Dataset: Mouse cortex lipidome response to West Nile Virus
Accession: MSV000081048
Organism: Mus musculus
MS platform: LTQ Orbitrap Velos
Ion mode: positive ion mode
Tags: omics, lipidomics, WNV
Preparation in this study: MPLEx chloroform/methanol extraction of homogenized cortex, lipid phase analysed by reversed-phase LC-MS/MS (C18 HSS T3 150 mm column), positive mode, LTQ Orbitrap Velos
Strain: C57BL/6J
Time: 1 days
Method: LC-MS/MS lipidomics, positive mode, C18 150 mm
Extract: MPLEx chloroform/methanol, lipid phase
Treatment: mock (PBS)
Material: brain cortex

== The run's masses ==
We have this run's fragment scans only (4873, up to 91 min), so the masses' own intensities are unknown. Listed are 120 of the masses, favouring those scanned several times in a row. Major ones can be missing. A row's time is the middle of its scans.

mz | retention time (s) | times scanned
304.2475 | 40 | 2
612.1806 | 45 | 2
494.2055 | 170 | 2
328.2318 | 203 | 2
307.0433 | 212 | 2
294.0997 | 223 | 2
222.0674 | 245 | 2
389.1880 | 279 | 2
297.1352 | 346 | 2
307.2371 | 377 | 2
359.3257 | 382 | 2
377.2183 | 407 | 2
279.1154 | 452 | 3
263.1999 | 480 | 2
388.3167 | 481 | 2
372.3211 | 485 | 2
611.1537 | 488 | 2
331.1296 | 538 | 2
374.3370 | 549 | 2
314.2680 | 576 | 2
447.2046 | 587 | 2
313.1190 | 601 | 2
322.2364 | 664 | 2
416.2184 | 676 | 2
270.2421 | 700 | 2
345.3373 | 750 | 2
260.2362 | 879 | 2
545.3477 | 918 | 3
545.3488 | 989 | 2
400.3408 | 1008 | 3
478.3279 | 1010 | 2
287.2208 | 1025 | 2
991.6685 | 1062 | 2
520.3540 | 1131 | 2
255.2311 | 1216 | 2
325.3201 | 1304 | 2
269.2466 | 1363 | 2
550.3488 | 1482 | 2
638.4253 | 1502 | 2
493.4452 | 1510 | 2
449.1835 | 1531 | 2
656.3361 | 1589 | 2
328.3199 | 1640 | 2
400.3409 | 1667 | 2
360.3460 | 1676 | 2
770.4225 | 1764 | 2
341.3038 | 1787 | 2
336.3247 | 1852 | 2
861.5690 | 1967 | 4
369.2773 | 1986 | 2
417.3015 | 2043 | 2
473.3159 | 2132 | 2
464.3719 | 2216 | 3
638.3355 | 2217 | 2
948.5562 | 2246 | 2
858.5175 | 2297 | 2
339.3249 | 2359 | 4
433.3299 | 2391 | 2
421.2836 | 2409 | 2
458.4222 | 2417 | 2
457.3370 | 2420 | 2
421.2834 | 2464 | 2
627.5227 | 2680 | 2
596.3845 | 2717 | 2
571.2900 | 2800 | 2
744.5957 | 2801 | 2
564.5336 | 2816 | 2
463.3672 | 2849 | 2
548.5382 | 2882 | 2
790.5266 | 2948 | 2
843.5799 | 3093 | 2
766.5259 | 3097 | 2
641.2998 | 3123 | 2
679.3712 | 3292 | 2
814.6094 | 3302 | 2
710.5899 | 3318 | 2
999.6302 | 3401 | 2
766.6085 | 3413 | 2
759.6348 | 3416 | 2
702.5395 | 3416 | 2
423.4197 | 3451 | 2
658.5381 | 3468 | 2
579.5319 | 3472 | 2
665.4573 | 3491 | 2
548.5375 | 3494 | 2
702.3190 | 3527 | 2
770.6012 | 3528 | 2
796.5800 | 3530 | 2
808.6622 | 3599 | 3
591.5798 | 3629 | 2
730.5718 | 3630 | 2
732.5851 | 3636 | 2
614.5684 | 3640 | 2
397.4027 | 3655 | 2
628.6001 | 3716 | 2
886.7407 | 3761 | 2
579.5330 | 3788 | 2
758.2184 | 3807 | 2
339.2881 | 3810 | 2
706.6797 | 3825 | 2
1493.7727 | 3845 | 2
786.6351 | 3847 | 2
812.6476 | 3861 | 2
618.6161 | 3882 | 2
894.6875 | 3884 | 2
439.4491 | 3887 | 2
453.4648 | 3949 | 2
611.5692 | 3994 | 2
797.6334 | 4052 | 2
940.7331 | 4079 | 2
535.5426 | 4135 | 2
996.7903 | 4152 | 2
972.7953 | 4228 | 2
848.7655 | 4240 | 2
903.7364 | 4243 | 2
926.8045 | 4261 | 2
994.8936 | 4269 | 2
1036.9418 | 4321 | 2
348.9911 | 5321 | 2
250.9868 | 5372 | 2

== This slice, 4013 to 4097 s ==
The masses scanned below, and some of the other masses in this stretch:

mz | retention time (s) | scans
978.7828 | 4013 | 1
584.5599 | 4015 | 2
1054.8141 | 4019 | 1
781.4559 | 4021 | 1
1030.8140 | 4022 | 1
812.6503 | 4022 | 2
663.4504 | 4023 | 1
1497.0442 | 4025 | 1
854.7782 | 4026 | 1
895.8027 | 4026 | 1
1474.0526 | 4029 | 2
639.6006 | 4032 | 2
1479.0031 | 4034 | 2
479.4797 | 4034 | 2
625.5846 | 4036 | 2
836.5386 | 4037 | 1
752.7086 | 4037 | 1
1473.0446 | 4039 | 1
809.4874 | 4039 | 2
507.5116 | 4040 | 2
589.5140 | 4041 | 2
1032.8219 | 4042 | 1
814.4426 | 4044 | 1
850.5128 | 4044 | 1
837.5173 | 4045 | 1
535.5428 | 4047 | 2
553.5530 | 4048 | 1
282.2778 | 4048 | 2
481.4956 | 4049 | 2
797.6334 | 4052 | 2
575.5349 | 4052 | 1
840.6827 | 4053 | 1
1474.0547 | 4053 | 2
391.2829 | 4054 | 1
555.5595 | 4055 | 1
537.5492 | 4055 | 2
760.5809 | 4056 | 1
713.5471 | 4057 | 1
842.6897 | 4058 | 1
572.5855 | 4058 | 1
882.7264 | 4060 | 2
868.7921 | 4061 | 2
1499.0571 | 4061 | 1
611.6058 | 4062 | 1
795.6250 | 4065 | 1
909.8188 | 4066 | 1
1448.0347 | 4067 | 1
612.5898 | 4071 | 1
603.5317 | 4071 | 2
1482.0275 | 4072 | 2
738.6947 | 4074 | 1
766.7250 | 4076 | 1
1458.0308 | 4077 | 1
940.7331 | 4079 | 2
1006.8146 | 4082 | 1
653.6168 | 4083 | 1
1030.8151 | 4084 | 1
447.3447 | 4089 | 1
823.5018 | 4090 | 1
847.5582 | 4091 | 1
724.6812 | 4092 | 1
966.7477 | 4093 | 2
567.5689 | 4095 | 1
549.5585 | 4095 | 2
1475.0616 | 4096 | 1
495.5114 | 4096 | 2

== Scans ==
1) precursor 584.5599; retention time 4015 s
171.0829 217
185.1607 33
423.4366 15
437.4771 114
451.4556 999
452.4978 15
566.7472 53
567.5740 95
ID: Ion formula probably C36H74NO4+. A better scan would help confirm this.

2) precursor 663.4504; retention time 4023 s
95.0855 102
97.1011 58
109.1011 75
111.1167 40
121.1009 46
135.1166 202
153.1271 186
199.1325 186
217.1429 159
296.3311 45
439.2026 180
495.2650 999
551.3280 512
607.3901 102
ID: Mass differences fit C4H8 to 607.3901. Fragments: 551.3280 C34H48O4P+, 495.2650 C30H40O4P+, 135.1166 C10H15+. Likely Tris(2,4-di-tert-butylphenyl)phosphate, CC(C)(C)c1ccc(OP(=O)(Oc2ccc(C(C)(C)C)cc2C(C)(C)C)Oc2ccc(C(C)(C)C)cc2C(C)(C)C)c(C(C)(C)C)c1 (C42H63O4P, [M+H]+).
Candidates for C42H63O4P [M+H]+, with the chance of each:
0.74 Tris(2,4-di-tert-butylphenyl)phosphate, CC(C)(C)c1ccc(OP(=O)(Oc2ccc(C(C)(C)C)cc2C(C)(C)C)Oc2ccc(C(C)(C)C)cc2C(C)(C)C)c(C(C)(C)C)c1
0.04 tris(3,5-ditert-butylphenyl) phosphate, CC(C)(C)c1cc(OP(=O)(Oc2cc(C(C)(C)C)cc(C(C)(C)C)c2)Oc2cc(C(C)(C)C)cc(C(C)(C)C)c2)cc(C(C)(C)C)c1
0.22 none of these

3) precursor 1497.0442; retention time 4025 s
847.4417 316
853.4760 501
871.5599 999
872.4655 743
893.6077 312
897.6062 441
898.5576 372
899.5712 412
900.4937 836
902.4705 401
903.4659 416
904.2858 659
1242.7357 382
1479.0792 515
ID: Ion formula probably C81H153NNaO17P2+. This ion alone may not settle the call. Some main peaks are unassigned, so the spectrum may be mixed.

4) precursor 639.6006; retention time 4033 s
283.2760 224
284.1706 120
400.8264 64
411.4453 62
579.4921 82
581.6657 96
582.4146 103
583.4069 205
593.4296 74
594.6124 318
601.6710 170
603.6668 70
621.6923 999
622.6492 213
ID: Ion formula probably C39H79N2O4+. This ion alone may not settle the call.

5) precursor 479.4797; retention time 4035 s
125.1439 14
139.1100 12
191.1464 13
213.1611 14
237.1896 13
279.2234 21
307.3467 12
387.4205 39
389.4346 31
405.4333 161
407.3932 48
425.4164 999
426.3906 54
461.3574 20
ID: Ion formula probably C32H63O2+. A better scan would help confirm this. Some main peaks are unassigned, so the spectrum may be mixed.

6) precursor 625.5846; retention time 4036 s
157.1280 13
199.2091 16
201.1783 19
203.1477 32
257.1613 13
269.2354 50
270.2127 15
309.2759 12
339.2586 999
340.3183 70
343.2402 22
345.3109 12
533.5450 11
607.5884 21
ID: Ion formula probably C38H77N2O4+. A better scan would help confirm this.

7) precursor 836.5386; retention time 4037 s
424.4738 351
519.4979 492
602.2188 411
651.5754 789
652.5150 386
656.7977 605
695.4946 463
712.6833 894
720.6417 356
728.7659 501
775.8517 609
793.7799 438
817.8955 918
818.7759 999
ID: The ion is C46H79NO10P+. A better scan would help confirm this.

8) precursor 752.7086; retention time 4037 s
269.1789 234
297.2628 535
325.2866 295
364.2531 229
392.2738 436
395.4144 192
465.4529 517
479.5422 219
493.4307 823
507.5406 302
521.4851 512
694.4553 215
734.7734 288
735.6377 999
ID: Ion formula probably C47H94NO5+.

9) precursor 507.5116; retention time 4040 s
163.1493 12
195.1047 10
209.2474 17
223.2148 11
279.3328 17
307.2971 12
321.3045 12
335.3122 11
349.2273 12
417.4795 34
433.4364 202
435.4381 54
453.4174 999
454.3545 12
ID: Ion formula probably C34H67O2+. A better scan would help confirm this. Some main peaks are unassigned, so the spectrum may be mixed.

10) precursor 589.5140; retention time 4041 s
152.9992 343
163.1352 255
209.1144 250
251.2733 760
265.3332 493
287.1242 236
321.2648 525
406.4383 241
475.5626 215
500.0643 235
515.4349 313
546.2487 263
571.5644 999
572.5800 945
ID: Ion formula probably C36H70NaO4+. This ion alone may not settle the call.

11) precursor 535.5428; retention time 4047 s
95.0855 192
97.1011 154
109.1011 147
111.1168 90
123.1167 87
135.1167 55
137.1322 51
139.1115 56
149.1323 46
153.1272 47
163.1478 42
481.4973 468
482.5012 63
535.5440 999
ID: Reads as inorganic or metal-containing ion. A better scan would help confirm this.

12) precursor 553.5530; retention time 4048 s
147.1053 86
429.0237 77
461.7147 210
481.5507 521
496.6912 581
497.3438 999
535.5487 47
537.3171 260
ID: Ion formula probably C36H73O3+. A better scan would help confirm this.

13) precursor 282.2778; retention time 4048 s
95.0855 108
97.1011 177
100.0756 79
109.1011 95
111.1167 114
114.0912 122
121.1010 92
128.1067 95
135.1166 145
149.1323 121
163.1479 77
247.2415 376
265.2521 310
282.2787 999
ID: Mass differences fit NH3 to 265.2521, H2O + NH3 to 247.2415. Fragment formulas: 265.2521 C18H33O+, 247.2415 C18H31+. A weak lead: FA 18:1 amide, C18H35NO, [M+H]+.

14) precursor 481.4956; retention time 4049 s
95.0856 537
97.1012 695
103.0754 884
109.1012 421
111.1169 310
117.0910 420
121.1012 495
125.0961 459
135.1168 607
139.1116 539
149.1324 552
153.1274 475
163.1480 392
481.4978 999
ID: Fragment formulas: 135.1168 C10H15+, 103.0754 C5H11O2+, 97.1012 C7H13+. Tentatively Methyl hentriacontanoate, CCCCCCCCCCCCCCCCCCCCCCCCCCCCCCC(=O)OC or a related isomer (C32H64O2, [M+H]+). Class: Fatty Acyls.
Candidates for C32H64O2 [M+H]+, with the chance of each:
0.21 Methyl hentriacontanoate, CCCCCCCCCCCCCCCCCCCCCCCCCCCCCCC(=O)OC
0.05 ethyl triacontanoate, CCCCCCCCCCCCCCCCCCCCCCCCCCCCCC(=O)OCC
0.04 hexyl hexacosanoate, CCCCCCCCCCCCCCCCCCCCCCCCCC(=O)OCCCCCC
0.70 none of these

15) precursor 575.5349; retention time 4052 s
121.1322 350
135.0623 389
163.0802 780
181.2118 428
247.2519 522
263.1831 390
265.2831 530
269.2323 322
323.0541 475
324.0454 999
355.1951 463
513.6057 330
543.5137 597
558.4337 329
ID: Ion formula probably C36H72NaO3+. This ion alone may not settle the call.

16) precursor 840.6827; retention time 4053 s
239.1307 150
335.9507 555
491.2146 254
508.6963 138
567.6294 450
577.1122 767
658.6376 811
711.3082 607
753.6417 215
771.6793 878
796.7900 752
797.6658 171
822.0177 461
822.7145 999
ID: Ion formula probably C49H95NO7P+. A better scan would help confirm this.

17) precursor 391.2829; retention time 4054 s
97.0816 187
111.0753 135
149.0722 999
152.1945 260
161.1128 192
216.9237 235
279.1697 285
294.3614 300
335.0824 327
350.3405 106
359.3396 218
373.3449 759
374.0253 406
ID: Ion formula probably C24H39O4+. A better scan would help confirm this. Some main peaks are unassigned, so the spectrum may be mixed.

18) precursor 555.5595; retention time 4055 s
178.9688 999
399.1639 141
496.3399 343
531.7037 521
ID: Reads as inorganic or metal-containing ion.

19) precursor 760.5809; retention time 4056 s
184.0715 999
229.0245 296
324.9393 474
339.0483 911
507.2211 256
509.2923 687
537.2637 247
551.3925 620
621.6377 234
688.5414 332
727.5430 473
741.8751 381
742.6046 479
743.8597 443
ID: The ion is C42H83NO8P+.

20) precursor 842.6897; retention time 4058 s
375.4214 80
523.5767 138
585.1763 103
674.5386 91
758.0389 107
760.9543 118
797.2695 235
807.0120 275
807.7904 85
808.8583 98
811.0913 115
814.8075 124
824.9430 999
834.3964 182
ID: Ion formula probably C49H95NO7P+. What was isolated is the M+2 isotope of that ion.

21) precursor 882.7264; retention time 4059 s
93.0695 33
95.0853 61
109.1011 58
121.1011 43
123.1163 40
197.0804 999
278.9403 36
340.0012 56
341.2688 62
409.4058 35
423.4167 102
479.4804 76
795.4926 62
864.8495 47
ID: C59H96NO4+; most likely C59H92O4 as [M+NH4]+. No structure assigned. A better scan would help confirm this.
Candidates for C59H92O4 [M+NH4]+, with the chance of each:
0.23 Ubiquinol, COc1c(O)c(C)c(CC=C(C)CCC=C(C)CCC=C(C)CCC=C(C)CCC=C(C)CCC=C(C)CCC=C(C)CCC=C(C)CCC=C(C)CCC=C(C)C)c(O)c1OC
0.77 none of these

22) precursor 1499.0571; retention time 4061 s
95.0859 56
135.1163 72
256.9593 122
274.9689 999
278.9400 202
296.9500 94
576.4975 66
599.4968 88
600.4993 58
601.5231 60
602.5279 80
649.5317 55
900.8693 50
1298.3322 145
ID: Fragments with one fitting formula: 135.1163 C10H15+, 95.0859 C7H11+.

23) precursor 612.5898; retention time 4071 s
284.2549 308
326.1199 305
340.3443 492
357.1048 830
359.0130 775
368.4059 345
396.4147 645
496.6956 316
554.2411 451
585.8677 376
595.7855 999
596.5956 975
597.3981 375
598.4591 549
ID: Ion formula probably C38H78NO4+. Some main peaks are unassigned, so the spectrum may be mixed.

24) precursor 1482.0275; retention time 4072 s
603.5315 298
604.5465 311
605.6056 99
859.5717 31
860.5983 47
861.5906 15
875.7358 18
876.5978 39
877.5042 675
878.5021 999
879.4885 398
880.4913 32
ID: Ion formula probably C81H150NaO17P2+. What was isolated is the M+2 isotope of that ion.

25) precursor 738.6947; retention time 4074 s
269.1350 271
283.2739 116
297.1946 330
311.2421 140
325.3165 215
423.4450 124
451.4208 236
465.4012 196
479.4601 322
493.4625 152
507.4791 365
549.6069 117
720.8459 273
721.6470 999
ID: Fragment formulas: 507.4791 C33H63O3+, 493.4625 C32H61O3+. Ion formula probably C46H92NO5+. Some main peaks are unassigned, so the spectrum may be mixed.

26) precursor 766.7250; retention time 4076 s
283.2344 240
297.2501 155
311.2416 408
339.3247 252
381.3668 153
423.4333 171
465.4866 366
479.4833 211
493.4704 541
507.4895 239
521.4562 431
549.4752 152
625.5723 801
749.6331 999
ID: Fragments: 479.4833 C32H63O2+, 339.3247 C22H43O2+. Ion formula probably C48H96NO5+.

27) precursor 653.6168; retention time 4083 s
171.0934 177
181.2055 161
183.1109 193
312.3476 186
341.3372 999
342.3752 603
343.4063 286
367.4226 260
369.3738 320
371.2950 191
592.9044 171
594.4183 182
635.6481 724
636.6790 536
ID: Ion formula probably C40H81N2O4+. This ion alone may not settle the call.

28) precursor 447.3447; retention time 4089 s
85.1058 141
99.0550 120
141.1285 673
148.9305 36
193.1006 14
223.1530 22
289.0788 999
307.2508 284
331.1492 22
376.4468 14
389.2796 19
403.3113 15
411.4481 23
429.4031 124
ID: Ion formula probably C28H47O4+. A better scan would help confirm this. Some main peaks are unassigned, so the spectrum may be mixed.

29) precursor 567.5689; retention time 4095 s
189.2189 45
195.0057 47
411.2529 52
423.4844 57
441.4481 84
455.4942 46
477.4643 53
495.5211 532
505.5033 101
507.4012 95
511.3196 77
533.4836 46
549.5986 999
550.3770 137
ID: Ion formula probably C37H75O3+. A better scan would help confirm this.

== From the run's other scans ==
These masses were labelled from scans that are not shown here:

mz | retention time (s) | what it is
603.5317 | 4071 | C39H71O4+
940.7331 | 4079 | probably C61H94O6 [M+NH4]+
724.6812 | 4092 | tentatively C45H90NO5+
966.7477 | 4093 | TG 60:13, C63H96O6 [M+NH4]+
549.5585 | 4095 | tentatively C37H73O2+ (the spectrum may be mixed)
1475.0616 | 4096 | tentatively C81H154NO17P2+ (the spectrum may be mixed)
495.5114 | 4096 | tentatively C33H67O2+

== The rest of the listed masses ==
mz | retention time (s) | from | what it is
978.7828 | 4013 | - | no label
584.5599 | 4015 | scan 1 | tentatively C36H74NO4+
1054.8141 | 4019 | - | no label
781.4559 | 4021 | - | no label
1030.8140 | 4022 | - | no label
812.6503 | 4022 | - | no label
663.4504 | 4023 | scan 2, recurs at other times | likely Tris(2,4-di-tert-butylphenyl)phosphate, C42H63O4P [M+H]+, usually a lab contaminant (perhaps background, or a peak's tail)
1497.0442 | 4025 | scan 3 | tentatively C81H153NNaO17P2+ (the spectrum may be mixed)
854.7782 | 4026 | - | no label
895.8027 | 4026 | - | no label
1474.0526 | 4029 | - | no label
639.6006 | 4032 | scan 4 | tentatively C39H79N2O4+
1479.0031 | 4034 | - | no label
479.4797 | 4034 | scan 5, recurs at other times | tentatively C32H63O2+ (the spectrum may be mixed) (perhaps background, or a peak's tail)
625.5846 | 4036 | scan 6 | tentatively C38H77N2O4+
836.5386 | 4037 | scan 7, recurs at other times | probably C46H79NO10P+ (perhaps background, or a peak's tail)
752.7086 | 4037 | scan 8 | tentatively C47H94NO5+
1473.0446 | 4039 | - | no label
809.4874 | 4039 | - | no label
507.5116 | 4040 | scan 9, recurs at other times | tentatively C34H67O2+ (the spectrum may be mixed) (perhaps background, or a peak's tail)
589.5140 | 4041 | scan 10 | tentatively C36H70NaO4+
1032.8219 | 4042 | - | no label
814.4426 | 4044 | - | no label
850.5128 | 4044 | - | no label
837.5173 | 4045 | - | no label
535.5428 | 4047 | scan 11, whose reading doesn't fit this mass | no label
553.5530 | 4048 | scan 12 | tentatively C36H73O3+
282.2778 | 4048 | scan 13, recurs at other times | tentatively FA 18:1 amide, C18H35NO [M+H]+, usually a lab contaminant (perhaps background, or a peak's tail)
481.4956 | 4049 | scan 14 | tentatively Methyl hentriacontanoate or an isomer, C32H64O2 [M+H]+
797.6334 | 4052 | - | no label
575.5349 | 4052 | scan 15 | tentatively C36H72NaO3+
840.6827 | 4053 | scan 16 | tentatively C49H95NO7P+
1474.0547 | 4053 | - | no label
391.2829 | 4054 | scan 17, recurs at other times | tentatively C24H39O4+ (the spectrum may be mixed) (perhaps background, or a peak's tail)
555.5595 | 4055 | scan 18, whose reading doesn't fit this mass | no label
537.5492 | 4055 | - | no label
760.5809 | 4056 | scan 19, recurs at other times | probably C42H83NO8P+ (perhaps background, or a peak's tail)
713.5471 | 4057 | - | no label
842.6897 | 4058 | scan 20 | perhaps an isotope peak of C49H95NO7P+
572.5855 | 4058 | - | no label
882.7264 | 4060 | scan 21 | probably C59H92O4 [M+NH4]+
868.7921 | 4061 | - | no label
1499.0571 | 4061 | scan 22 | no label
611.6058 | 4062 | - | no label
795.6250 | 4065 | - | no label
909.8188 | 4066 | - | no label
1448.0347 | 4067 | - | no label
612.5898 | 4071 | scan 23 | tentatively C38H78NO4+ (the spectrum may be mixed)
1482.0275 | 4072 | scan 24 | perhaps an isotope peak of C81H150NaO17P2+
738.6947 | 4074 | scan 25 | tentatively C46H92NO5+ (the spectrum may be mixed)
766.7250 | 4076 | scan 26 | tentatively C48H96NO5+
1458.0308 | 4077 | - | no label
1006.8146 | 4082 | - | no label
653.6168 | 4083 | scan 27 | tentatively C40H81N2O4+
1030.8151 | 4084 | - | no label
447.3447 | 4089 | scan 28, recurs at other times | tentatively C28H47O4+ (the spectrum may be mixed) (perhaps background, or a peak's tail)
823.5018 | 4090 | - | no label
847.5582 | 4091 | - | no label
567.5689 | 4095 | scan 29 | tentatively C37H75O3+